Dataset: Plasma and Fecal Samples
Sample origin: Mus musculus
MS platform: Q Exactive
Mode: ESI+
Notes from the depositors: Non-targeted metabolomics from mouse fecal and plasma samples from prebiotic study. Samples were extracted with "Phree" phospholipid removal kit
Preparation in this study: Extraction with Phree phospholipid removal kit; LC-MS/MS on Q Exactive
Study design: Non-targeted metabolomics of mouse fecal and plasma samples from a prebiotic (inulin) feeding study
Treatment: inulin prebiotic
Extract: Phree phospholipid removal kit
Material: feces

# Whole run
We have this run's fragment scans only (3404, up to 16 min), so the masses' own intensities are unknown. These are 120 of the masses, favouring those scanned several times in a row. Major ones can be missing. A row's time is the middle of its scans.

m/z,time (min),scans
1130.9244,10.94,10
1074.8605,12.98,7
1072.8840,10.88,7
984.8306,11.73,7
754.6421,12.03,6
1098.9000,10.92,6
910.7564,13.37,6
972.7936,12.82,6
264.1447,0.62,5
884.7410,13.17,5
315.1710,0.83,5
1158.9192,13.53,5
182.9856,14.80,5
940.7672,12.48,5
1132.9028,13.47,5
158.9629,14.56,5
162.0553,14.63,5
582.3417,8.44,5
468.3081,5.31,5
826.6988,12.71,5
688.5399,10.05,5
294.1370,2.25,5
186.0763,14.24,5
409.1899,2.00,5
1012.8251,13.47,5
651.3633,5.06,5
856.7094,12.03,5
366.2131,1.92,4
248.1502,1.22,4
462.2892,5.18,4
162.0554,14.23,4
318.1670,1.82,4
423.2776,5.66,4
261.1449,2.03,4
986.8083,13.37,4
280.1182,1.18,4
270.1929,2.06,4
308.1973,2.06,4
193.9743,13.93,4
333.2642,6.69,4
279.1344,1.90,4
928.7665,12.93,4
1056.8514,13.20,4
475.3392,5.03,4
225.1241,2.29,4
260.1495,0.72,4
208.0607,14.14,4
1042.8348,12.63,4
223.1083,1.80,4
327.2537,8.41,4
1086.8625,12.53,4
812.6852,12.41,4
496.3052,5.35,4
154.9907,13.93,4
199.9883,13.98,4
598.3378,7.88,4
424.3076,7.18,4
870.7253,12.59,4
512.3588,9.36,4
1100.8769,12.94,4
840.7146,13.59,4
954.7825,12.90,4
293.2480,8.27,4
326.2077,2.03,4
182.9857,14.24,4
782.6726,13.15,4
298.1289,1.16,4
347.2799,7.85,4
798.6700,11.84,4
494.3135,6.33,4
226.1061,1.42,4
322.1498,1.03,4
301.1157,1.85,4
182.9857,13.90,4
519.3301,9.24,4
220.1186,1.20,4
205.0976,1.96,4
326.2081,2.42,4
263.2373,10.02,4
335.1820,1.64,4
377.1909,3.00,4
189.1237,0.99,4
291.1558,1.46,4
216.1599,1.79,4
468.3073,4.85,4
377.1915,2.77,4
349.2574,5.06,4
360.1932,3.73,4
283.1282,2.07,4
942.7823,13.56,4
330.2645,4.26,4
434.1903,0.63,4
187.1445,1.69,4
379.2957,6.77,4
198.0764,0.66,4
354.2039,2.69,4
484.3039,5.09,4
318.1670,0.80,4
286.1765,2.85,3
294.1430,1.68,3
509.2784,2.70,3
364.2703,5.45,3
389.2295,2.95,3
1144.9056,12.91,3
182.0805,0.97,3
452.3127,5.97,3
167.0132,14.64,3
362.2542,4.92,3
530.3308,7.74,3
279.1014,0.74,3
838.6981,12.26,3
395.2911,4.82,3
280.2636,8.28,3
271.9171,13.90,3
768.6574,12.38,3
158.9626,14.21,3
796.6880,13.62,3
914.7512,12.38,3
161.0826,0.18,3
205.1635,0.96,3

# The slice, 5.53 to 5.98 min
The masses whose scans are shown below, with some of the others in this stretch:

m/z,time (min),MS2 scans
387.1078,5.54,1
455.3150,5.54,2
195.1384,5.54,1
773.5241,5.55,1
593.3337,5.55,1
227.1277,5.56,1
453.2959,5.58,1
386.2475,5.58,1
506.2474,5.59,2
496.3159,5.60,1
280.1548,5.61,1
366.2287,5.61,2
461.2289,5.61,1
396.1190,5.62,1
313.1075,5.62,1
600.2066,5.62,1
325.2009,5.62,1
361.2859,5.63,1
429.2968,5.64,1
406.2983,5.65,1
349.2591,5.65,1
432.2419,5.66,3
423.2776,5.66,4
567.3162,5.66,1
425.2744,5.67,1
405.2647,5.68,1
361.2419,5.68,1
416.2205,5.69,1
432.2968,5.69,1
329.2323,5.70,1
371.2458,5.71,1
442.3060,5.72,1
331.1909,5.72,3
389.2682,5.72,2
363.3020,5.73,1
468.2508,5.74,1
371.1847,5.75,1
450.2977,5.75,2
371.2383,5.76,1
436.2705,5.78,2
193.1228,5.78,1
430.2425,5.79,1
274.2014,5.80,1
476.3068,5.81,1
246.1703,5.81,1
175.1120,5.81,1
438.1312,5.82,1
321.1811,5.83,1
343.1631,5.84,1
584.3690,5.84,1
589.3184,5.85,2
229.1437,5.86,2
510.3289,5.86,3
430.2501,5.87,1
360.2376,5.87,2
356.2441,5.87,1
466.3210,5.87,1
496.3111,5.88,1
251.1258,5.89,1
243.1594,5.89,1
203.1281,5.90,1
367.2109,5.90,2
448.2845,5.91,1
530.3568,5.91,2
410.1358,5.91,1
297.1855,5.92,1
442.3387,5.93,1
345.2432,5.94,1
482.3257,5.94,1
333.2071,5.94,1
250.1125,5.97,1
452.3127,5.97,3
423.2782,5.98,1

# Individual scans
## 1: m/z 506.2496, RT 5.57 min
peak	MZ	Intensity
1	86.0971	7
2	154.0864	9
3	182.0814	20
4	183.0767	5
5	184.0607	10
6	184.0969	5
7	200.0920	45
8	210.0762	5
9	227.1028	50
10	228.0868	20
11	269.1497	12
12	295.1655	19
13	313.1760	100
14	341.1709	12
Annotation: C25H36N3O8+; most likely C25H35N3O8 as [M+H]+. No structure assigned. Another ion of the same compound would help confirm this. (p = 0.71).
Assigned peaks:
m/z 341.1709 C16H25N2O6+
m/z 313.1760 C15H25N2O5+
m/z 295.1655 C15H23N2O4+
m/z 269.1497 C13H21N2O4+
m/z 228.0868 C10H14NO5+
m/z 227.1028 C10H15N2O4+
m/z 210.0762 C10H12NO4+
m/z 200.0920 C9H14NO4+
m/z 184.0969 C9H14NO3+
m/z 184.0607 C8H10NO4+
m/z 183.0767 C8H11N2O3+
m/z 182.0814 C9H12NO3+
m/z 154.0864 C8H12NO2+
m/z 86.0971 C5H12N+

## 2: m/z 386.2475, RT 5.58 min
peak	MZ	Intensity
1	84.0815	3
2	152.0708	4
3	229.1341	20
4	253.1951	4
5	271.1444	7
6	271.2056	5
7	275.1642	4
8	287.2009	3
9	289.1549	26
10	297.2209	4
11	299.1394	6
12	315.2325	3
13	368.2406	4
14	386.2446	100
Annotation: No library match. No formula scored well. Low-mass fragments fit 84.0815 C5H10N+.

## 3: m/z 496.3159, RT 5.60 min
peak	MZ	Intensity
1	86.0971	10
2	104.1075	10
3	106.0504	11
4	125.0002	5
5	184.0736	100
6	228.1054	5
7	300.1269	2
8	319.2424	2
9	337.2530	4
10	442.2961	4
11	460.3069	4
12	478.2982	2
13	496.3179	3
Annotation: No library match. No formula scored well. Low-mass fragments fit 106.0504 C3H8NO3+, 104.1075 C5H14NO+, 86.0971 C5H12N+.

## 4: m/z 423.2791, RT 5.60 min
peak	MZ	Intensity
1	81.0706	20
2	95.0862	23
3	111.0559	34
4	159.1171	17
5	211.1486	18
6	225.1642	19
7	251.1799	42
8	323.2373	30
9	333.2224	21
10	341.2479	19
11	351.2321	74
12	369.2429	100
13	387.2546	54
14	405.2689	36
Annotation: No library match. No formula scored well. Precursor loses H2O to 405.2689. Low-mass fragments fit 159.1171 C12H15+, 111.0559 C5H7N2O+, 95.0862 C7H11+, 81.0706 C6H9+.

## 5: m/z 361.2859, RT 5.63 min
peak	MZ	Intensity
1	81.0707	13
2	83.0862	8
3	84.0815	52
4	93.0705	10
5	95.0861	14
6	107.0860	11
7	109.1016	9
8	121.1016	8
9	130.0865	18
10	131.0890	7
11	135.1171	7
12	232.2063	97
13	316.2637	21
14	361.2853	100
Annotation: Tentative composition C22H37N2O2+. (p = 0.58).
Assigned peaks:
m/z 361.2853 precursor
m/z 316.2637 C21H34NO+
m/z 232.2063 C16H26N+
m/z 135.1171 C10H15+
m/z 130.0865 C6H12NO2+
m/z 121.1016 C9H13+
m/z 109.1016 C8H13+
m/z 107.0860 C8H11+
m/z 95.0861 C7H11+
m/z 93.0705 C7H9+
m/z 84.0815 C5H10N+
m/z 83.0862 C6H11+
m/z 81.0707 C6H9+

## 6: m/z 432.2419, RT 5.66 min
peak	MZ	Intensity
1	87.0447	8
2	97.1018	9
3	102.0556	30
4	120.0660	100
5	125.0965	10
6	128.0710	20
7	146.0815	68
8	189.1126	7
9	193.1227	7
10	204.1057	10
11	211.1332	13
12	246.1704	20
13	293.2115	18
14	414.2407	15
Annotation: C21H38NO6S+; most likely C21H37NO6S as [M+H]+. No structure assigned. (p = 0.71).
Assigned peaks:
m/z 293.2115 C18H29O3+
m/z 246.1704 C12H24NO4+
m/z 211.1332 C12H19O3+
m/z 204.1057 C9H18NO2S+
m/z 193.1227 C12H17O2+
m/z 189.1126 C9H17O4+
m/z 146.0815 C6H12NO3+
m/z 128.0710 C6H10NO2+
m/z 125.0965 C8H13O+
m/z 120.0660 C4H10NO3+
m/z 102.0556 C4H8NO2+
m/z 97.1018 C7H13+
m/z 87.0447 C4H7O2+

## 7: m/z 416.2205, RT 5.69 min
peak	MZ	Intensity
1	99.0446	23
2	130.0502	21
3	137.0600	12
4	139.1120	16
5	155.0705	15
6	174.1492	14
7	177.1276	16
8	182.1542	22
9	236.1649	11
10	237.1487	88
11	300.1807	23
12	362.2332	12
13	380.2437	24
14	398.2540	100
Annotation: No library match. No formula scored well. Precursor loses HCl to 380.2437. Low-mass fragments fit 130.0502 C5H8NO3+, 99.0446 C5H7O2+.

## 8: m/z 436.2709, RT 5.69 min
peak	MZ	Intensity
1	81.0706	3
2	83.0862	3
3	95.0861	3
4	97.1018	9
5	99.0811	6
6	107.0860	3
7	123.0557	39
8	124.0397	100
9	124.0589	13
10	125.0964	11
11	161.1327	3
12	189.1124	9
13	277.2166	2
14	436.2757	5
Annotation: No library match. No formula scored well. Low-mass fragments fit 125.0964 C8H13O+, 124.0397 C6H6NO2+, 123.0557 C6H7N2O+, 99.0811 C6H11O+, 97.1018 C7H13+.

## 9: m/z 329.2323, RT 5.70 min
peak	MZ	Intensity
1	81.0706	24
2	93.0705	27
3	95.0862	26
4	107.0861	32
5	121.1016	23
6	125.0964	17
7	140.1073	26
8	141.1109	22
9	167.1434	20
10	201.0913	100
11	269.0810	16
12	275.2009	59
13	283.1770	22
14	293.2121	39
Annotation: C18H33O5+; most likely C18H32O5 as [M+H]+. No structure assigned. (p = 0.70).
Assigned peaks:
m/z 293.2121 C18H29O3+
m/z 275.2009 C18H27O2+
m/z 167.1434 C11H19O+
m/z 125.0964 C8H13O+
m/z 121.1016 C9H13+
m/z 107.0861 C8H11+
m/z 95.0862 C7H11+
m/z 93.0705 C7H9+
m/z 81.0706 C6H9+

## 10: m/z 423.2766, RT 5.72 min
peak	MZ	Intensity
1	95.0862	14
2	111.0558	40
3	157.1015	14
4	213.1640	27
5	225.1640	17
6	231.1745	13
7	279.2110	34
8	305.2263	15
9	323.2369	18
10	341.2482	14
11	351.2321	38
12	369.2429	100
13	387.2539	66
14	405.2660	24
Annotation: C24H39O6+; most likely C24H38O6 as [M+H]+. No structure assigned. This scan alone may not settle the call. (p = 0.76).
Assigned peaks:
m/z 405.2660 C24H37O5+
m/z 387.2539 C24H35O4+
m/z 369.2429 C24H33O3+
m/z 351.2321 C24H31O2+
m/z 341.2482 C23H33O2+
m/z 323.2369 C23H31O+
m/z 305.2263 C23H29+
m/z 279.2110 C21H27+
m/z 231.1745 C16H23O+
m/z 225.1640 C17H21+
m/z 213.1640 C16H21+
m/z 157.1015 C12H13+
m/z 95.0862 C7H11+
Possible structures for C24H38O6 [M+H]+ (probability):
CC(CCC(=O)O)C1CCC2C3C(O)CC4CC(O)CCC4(C)C3C(=O)C(O)C12C, p=17%
CC(CCC(=O)O)C1CCC2C3C(=O)C(O)C4CC(O)CCC4(C)C3CC(O)C12C, p=7%
CC(CCC(=O)O)C1CCC2C3C(O)CC4CC(O)CCC4(C)C3CC(=O)OC12C, p=4%
not listed, p=72%

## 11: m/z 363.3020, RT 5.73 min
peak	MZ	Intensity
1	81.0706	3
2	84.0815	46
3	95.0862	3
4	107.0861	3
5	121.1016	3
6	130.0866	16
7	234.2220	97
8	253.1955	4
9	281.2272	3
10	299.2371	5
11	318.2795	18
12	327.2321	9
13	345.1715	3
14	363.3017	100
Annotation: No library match. Candidate ion formulas, none certain: C22H39N2O2+ 0.27. Precursor loses CH3NO to 318.2795. Low-mass fragments fit 130.0866 C6H12NO2+, 84.0815 C5H10N+.

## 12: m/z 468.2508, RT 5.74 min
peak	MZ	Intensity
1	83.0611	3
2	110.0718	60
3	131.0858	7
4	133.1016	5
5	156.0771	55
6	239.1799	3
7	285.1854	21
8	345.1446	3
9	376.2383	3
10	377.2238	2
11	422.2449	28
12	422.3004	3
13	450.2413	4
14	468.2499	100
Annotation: C26H34N3O5+; most likely C26H33N3O5 as [M+H]+. No structure assigned. (p = 0.72).
Assigned peaks:
m/z 468.2499 precursor
m/z 450.2413 C26H32N3O4+
m/z 422.2449 C25H32N3O3+
m/z 376.2383 C24H30N3O+
m/z 345.1446 C18H21N2O5+
m/z 285.1854 C19H25O2+
m/z 239.1799 C18H23+
m/z 156.0771 C6H10N3O2+
m/z 133.1016 C10H13+
m/z 131.0858 C10H11+
m/z 110.0718 C5H8N3+
m/z 83.0611 C4H7N2+

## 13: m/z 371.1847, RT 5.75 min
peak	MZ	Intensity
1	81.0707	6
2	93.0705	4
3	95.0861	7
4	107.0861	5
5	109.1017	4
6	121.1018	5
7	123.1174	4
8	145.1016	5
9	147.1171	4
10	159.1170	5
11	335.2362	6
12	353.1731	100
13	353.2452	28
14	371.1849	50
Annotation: C20H28NaO5+; most likely C20H28O5 as [M+Na]+. No structure assigned. (p = 0.92).
Assigned peaks:
m/z 371.1849 precursor
m/z 353.1731 C20H26NaO4+
m/z 159.1170 C12H15+
m/z 145.1016 C11H13+
m/z 121.1018 C9H13+
m/z 109.1017 C8H13+
m/z 107.0861 C8H11+
m/z 95.0861 C7H11+
m/z 93.0705 C7H9+
m/z 81.0707 C6H9+

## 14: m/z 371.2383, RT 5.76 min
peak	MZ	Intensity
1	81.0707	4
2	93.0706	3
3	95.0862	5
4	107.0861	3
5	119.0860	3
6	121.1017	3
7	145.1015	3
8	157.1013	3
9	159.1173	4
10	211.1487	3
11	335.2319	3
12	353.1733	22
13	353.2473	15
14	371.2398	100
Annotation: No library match. No formula scored well. Low-mass fragments fit 159.1173 C12H15+, 157.1013 C12H13+, 145.1015 C11H13+, 121.1017 C9H13+, 119.0860 C9H11+, 107.0861 C8H11+, 95.0862 C7H11+, 93.0706 C7H9+, 81.0707 C6H9+.

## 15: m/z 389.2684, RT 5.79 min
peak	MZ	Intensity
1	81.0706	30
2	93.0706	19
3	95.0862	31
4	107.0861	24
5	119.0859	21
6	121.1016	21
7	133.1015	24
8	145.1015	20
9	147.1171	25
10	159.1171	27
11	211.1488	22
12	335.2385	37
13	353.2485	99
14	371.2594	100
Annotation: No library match. No formula scored well. Precursor loses H2O to 371.2594, 2 H2O to 353.2485, 3 H2O to 335.2385. Low-mass fragments fit 159.1171 C12H15+, 147.1171 C11H15+, 145.1015 C11H13+, 133.1015 C10H13+, 121.1016 C9H13+, 119.0859 C9H11+, 107.0861 C8H11+, 95.0862 C7H11+, 93.0706 C7H9+, 81.0706 C6H9+.

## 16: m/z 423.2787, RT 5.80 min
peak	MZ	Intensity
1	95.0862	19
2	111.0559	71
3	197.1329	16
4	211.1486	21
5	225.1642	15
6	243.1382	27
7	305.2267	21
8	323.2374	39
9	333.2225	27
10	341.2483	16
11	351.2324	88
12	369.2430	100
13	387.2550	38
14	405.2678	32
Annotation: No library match. No formula scored well. Precursor loses H2O to 405.2678. Low-mass fragments fit 111.0559 C5H7N2O+, 95.0862 C7H11+.

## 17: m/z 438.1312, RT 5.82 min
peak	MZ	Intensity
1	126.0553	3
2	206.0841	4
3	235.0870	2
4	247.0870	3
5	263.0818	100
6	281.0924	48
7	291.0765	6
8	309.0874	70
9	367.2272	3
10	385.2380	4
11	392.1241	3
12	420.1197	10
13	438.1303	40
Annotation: C22H20N3O7+; most likely C22H19N3O7 as [M+H]+. No structure assigned. (p = 0.94).
Assigned peaks:
m/z 438.1303 precursor
m/z 420.1197 C22H18N3O6+
m/z 309.0874 C17H13N2O4+
m/z 291.0765 C17H11N2O3+
m/z 281.0924 C16H13N2O3+
m/z 263.0818 C16H11N2O2+
Possible structures for C22H19N3O7 [M+H]+ (probability):
O=C(O)CCC(NC(=O)c1cc2c([nH]c3ccccc32)c(-c2ccc(CO)o2)n1)C(=O)O (in silico), p=21%
not listed, p=79%

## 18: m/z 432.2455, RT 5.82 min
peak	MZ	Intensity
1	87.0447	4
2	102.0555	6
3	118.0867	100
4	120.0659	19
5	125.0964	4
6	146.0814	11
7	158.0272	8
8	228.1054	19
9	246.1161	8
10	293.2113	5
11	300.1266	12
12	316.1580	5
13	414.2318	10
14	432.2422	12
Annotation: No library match. No formula scored well. Low-mass fragments fit 146.0814 C6H12NO3+, 120.0659 C4H10NO3+, 118.0867 C5H12NO2+, 102.0555 C4H8NO2+.

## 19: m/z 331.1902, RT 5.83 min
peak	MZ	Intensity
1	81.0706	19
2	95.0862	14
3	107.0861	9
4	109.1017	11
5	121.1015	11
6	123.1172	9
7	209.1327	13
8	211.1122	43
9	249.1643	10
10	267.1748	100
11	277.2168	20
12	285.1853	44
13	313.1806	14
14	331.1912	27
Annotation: Ion formula C20H27O4+; adduct and structure open. (p = 1.00).
Assigned peaks:
m/z 331.1912 precursor
m/z 313.1806 C20H25O3+
m/z 285.1853 C19H25O2+
m/z 267.1748 C19H23O+
m/z 249.1643 C19H21+
m/z 211.1122 C15H15O+
m/z 209.1327 C16H17+
m/z 123.1172 C9H15+
m/z 121.1015 C9H13+
m/z 109.1017 C8H13+
m/z 107.0861 C8H11+
m/z 95.0862 C7H11+
m/z 81.0706 C6H9+

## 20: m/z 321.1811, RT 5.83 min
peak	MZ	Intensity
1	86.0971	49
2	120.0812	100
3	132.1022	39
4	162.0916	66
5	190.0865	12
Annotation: C17H25N2O4+; most likely C17H24N2O4 as [M+H]+. No structure assigned. (p = 0.98).
Assigned peaks:
m/z 190.0865 C11H12NO2+
m/z 162.0916 C10H12NO+
m/z 132.1022 C6H14NO2+
m/z 120.0812 C8H10N+
m/z 86.0971 C5H12N+
Possible structures for C17H24N2O4 [M+H]+ (probability):
CC(=O)NC(Cc1ccccc1)C(=O)NC(CC(C)C)C(=O)O, p=45%
CC(=O)NC(CC(C)C)C(=O)NC(Cc1ccccc1)C(=O)O, p=9%
not listed, p=46%

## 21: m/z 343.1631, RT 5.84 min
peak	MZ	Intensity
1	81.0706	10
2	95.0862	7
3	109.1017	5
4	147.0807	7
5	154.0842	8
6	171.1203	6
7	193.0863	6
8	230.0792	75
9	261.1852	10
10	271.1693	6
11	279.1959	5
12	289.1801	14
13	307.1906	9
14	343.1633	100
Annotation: Comes out with scan 20, and together they fit one molecule, C17H24N2O4, as [M+H]+ there and [M+Na]+ here. The ion is then C17H24N2NaO4+.
Assigned peaks:
m/z 343.1633 precursor
m/z 230.0792 C11H13NNaO3+
m/z 193.0863 C11H13O3+
m/z 154.0842 C6H13NNaO2+
m/z 147.0807 C10H11O+
m/z 109.1017 C8H13+
m/z 95.0862 C7H11+
m/z 81.0706 C6H9+

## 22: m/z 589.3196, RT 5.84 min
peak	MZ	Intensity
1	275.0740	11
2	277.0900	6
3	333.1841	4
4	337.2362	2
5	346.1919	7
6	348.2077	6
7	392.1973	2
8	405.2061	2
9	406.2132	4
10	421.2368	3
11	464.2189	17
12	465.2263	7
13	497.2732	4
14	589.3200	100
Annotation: Tentative composition C27H50NaO12+. Another ion of the same compound would help confirm this.

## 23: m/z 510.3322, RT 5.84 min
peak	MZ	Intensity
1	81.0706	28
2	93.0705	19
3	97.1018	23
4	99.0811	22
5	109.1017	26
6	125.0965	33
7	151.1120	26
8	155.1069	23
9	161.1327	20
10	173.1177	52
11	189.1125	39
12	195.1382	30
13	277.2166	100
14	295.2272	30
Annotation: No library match. No formula scored well. Low-mass fragments fit 161.1327 C12H17+, 125.0965 C8H13O+, 109.1017 C8H13+, 99.0811 C6H11O+, 97.1018 C7H13+, 93.0705 C7H9+, 81.0706 C6H9+.

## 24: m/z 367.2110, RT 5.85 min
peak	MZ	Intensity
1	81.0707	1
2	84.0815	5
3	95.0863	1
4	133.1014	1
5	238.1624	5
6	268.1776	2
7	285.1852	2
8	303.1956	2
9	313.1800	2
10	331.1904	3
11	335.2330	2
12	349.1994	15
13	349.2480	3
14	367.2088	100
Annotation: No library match. No formula scored well. Precursor loses 2 H2O to 331.1904, 3 H2O to 313.1800, CH2O2 + H2O to 303.1956. Low-mass fragments fit 133.1014 C10H13+, 95.0863 C7H11+, 84.0815 C5H10N+, 81.0707 C6H9+.

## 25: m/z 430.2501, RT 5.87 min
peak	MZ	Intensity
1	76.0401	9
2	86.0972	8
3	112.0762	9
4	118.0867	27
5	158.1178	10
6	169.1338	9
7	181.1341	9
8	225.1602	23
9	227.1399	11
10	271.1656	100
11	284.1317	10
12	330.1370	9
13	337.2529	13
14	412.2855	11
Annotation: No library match. No formula scored well. Low-mass fragments fit 118.0867 C5H12NO2+, 112.0762 C6H10NO+, 86.0972 C5H12N+, 76.0401 C2H6NO2+.

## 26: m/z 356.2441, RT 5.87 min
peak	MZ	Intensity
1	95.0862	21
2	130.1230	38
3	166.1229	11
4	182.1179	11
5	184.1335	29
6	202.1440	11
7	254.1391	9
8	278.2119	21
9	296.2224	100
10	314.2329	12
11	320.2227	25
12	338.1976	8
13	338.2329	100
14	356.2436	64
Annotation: Ion formula C19H34NO5+; adduct and structure open. (p = 0.99).
Assigned peaks:
m/z 356.2436 precursor
m/z 338.2329 C19H32NO4+
m/z 320.2227 C19H30NO3+
m/z 314.2329 C17H32NO4+
m/z 296.2224 C17H30NO3+
m/z 278.2119 C17H28NO2+
m/z 254.1391 C13H20NO4+
m/z 202.1440 C10H20NO3+
m/z 184.1335 C10H18NO2+
m/z 182.1179 C10H16NO2+
m/z 166.1229 C10H16NO+
m/z 130.1230 C7H16NO+
m/z 95.0862 C7H11+

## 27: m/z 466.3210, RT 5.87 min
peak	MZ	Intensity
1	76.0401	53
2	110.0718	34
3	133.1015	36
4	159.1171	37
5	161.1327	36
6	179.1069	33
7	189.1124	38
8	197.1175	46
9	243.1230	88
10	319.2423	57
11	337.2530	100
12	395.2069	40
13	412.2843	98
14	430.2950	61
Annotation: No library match. No formula scored well. Low-mass fragments fit 161.1327 C12H17+, 159.1171 C12H15+, 133.1015 C10H13+, 76.0401 C2H6NO2+.

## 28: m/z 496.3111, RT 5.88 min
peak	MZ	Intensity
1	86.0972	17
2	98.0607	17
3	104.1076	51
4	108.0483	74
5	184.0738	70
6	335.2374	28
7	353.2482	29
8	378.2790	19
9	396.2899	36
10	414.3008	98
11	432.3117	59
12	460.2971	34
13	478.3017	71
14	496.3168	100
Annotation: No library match. Candidate ion formulas, none certain: C27H46NO5S+ 0.68. Under C27H46NO5S+: peaks explained: 478.3017 C27H44NO4S+, 432.3117 C26H42NO4+, 414.3008 C26H40NO3+, 396.2899 C26H38NO2+, 378.2790 C26H36NO+, 353.2482 C24H33O2+, 335.2374 C24H31O+, 108.0483 C3H10NOS+, 104.1076 C5H14NO+, 98.0607 C5H8NO+, 86.0972 C5H12N+. Precursor loses H2O to 478.3017.

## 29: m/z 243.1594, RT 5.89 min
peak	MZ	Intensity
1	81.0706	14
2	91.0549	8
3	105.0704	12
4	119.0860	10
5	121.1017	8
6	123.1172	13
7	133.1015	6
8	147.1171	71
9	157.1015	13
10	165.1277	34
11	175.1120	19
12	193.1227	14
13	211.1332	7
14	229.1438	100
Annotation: Tentatively the lipid FA 12:2;O2 methyl ester (C13H22O4, [M+H]+). (p = 0.55).
Assigned peaks:
m/z 229.1438 C12H21O4+
m/z 211.1332 C12H19O3+
m/z 193.1227 C12H17O2+
m/z 175.1120 C12H15O+
m/z 165.1277 C11H17O+
m/z 157.1015 C12H13+
m/z 147.1171 C11H15+
m/z 133.1015 C10H13+
m/z 123.1172 C9H15+
m/z 121.1017 C9H13+
m/z 119.0860 C9H11+
m/z 105.0704 C8H9+
m/z 91.0549 C7H7+
m/z 81.0706 C6H9+

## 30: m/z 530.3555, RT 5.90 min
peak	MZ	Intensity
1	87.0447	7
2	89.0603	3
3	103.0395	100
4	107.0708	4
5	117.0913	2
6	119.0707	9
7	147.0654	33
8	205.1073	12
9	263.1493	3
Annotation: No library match. Candidate ion formulas, none certain: C24H52NO11+ 0.27. Low-mass fragments fit 119.0707 C5H11O3+, 103.0395 C4H7O3+, 87.0447 C4H7O2+.

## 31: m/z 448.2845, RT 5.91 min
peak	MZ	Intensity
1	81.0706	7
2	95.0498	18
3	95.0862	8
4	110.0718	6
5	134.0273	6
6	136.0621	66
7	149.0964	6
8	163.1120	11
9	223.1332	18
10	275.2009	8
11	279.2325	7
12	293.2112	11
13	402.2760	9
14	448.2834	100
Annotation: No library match. No formula scored well. Low-mass fragments fit 149.0964 C10H13O+, 136.0621 C5H6N5+, 95.0862 C7H11+, 95.0498 C6H7O+, 81.0706 C6H9+.

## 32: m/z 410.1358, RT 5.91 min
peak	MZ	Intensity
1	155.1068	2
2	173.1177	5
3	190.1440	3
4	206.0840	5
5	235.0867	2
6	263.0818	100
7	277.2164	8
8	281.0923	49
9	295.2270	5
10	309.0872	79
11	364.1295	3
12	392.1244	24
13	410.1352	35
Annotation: C21H20N3O6+; most likely C21H19N3O6 as [M+H]+. No structure assigned. (p = 0.77).
Assigned peaks:
m/z 410.1352 precursor
m/z 392.1244 C21H18N3O5+
m/z 309.0872 C17H13N2O4+
m/z 281.0923 C16H13N2O3+
m/z 263.0818 C16H11N2O2+
Possible structures for C21H19N3O6 [M+H]+ (probability):
CC(O)C(NC(=O)c1cc2c([nH]c3ccccc32)c(-c2ccc(CO)o2)n1)C(=O)O (in silico), p=15%
not listed, p=85%

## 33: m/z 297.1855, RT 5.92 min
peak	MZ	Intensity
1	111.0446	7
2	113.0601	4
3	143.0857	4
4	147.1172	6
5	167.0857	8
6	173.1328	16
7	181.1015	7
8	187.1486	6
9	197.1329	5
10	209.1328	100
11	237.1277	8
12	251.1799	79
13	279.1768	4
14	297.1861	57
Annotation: C20H25O2+; most likely C20H24O2 as [M+H]+. No structure assigned. (p = 0.94).
Assigned peaks:
m/z 297.1861 precursor
m/z 251.1799 C19H23+
m/z 237.1277 C17H17O+
m/z 209.1328 C16H17+
m/z 197.1329 C15H17+
m/z 187.1486 C14H19+
m/z 181.1015 C14H13+
m/z 173.1328 C13H17+
m/z 167.0857 C13H11+
m/z 147.1172 C11H15+
m/z 143.0857 C11H11+
m/z 113.0601 C6H9O2+
m/z 111.0446 C6H7O2+
Possible structures for C20H24O2 [M+H]+ (probability):
CC(C)c1ccc2c(c1)CCC1C3=C(CCC21C)C(=O)OC3, p=44%
not listed, p=56%

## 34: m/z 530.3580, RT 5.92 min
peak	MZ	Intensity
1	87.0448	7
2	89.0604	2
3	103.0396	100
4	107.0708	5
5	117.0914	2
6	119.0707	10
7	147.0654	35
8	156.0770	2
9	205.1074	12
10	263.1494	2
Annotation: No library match. Candidate ion formulas, none certain: C30H48N3O5+ 0.09. Low-mass fragments fit 119.0707 C5H11O3+, 103.0396 C4H7O3+, 87.0448 C4H7O2+.

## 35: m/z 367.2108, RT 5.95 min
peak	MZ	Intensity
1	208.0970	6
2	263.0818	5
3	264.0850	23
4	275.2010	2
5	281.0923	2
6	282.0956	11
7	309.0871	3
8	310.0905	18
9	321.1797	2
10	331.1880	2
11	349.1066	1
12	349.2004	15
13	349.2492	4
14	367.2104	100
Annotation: Tentative composition C18H32NaO6+.

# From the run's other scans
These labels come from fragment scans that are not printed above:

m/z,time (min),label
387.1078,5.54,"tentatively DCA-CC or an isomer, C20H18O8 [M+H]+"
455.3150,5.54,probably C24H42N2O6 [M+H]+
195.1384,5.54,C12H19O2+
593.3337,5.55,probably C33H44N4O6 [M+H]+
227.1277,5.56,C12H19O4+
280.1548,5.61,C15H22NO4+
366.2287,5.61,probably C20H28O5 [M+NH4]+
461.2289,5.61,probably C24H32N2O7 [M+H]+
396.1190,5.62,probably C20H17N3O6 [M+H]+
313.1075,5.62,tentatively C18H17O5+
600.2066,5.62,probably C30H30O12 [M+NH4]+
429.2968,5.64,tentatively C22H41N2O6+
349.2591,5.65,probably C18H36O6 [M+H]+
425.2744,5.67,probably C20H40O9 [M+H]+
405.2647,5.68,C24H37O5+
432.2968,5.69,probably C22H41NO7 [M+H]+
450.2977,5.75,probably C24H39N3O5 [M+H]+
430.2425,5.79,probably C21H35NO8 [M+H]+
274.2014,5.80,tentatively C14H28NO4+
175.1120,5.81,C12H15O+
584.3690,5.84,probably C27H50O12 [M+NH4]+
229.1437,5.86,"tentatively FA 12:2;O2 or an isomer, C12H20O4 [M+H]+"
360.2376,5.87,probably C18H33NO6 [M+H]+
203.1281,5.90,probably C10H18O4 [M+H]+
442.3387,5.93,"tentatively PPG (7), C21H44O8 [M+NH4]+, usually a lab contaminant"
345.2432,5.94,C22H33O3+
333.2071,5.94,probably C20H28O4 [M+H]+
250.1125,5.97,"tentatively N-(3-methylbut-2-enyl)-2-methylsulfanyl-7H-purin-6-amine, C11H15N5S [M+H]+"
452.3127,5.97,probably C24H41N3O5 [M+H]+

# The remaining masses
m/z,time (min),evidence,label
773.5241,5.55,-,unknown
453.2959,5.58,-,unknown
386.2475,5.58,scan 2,unknown
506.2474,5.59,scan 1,probably C25H35N3O8 [M+H]+
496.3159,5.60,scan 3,unknown
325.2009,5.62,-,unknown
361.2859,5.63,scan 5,tentatively C22H37N2O2+
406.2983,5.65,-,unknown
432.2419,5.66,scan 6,probably C21H37NO6S [M+H]+
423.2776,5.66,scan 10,probably C24H38O6 [M+H]+
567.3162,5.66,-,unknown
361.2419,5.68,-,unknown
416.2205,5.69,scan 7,unknown
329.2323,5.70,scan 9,probably C18H32O5 [M+H]+
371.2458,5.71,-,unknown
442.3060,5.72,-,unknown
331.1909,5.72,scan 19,C20H27O4+
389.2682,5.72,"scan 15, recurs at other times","unknown (perhaps background, or a peak's tail)"
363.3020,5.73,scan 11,unknown
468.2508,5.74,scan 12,probably C26H33N3O5 [M+H]+
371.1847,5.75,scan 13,probably C20H28O5 [M+Na]+
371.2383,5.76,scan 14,unknown
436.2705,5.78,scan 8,unknown
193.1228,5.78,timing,probably [M+H-2H2O]+ of the molecule that gives 229.1437 (tentatively FA 12:2;O2 or an isomer)
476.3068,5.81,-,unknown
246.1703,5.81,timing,probably [M+NH4]+ of the molecule that gives 229.1437 (tentatively FA 12:2;O2 or an isomer)
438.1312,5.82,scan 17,probably C22H19N3O7 [M+H]+
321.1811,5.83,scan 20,probably C17H24N2O4 [M+H]+
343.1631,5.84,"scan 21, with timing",probably [M+Na]+ of the molecule that gives 321.1811 (C17H24N2O4)
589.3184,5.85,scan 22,tentatively C27H50NaO12+
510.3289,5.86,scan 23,unknown
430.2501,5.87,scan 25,unknown
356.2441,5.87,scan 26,C19H34NO5+
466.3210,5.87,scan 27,unknown
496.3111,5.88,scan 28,unknown
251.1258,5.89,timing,probably [M+Na]+ of the molecule that gives 229.1437 (tentatively FA 12:2;O2 or an isomer)
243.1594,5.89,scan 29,"tentatively FA 12:2;O2 methyl ester, C13H22O4 [M+H]+"
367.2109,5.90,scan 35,tentatively C18H32NaO6+
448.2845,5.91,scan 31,unknown
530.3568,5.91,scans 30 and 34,unknown
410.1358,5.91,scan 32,probably C21H19N3O6 [M+H]+
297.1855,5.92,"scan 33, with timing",probably [M+H-2H2O]+ of the molecule that gives 333.2071 (C20H28O4)
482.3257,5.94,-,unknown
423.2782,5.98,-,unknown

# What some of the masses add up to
- At 5.83 min, 2 masses probably come from one molecule, C17H24N2O4: 321.1811 [M+H]+ and 343.1631 [M+Na]+.
- At 5.86 min, 4 masses probably come from one molecule, tentatively FA 12:2;O2 or an isomer (C12H20O4): 229.1437 [M+H]+, 251.1258 [M+Na]+, 246.1703 [M+NH4]+ and 193.1228 [M+H-2H2O]+.
- At 5.94 min, 2 masses probably come from one molecule, C20H28O4: 333.2071 [M+H]+ and 297.1855 [M+H-2H2O]+.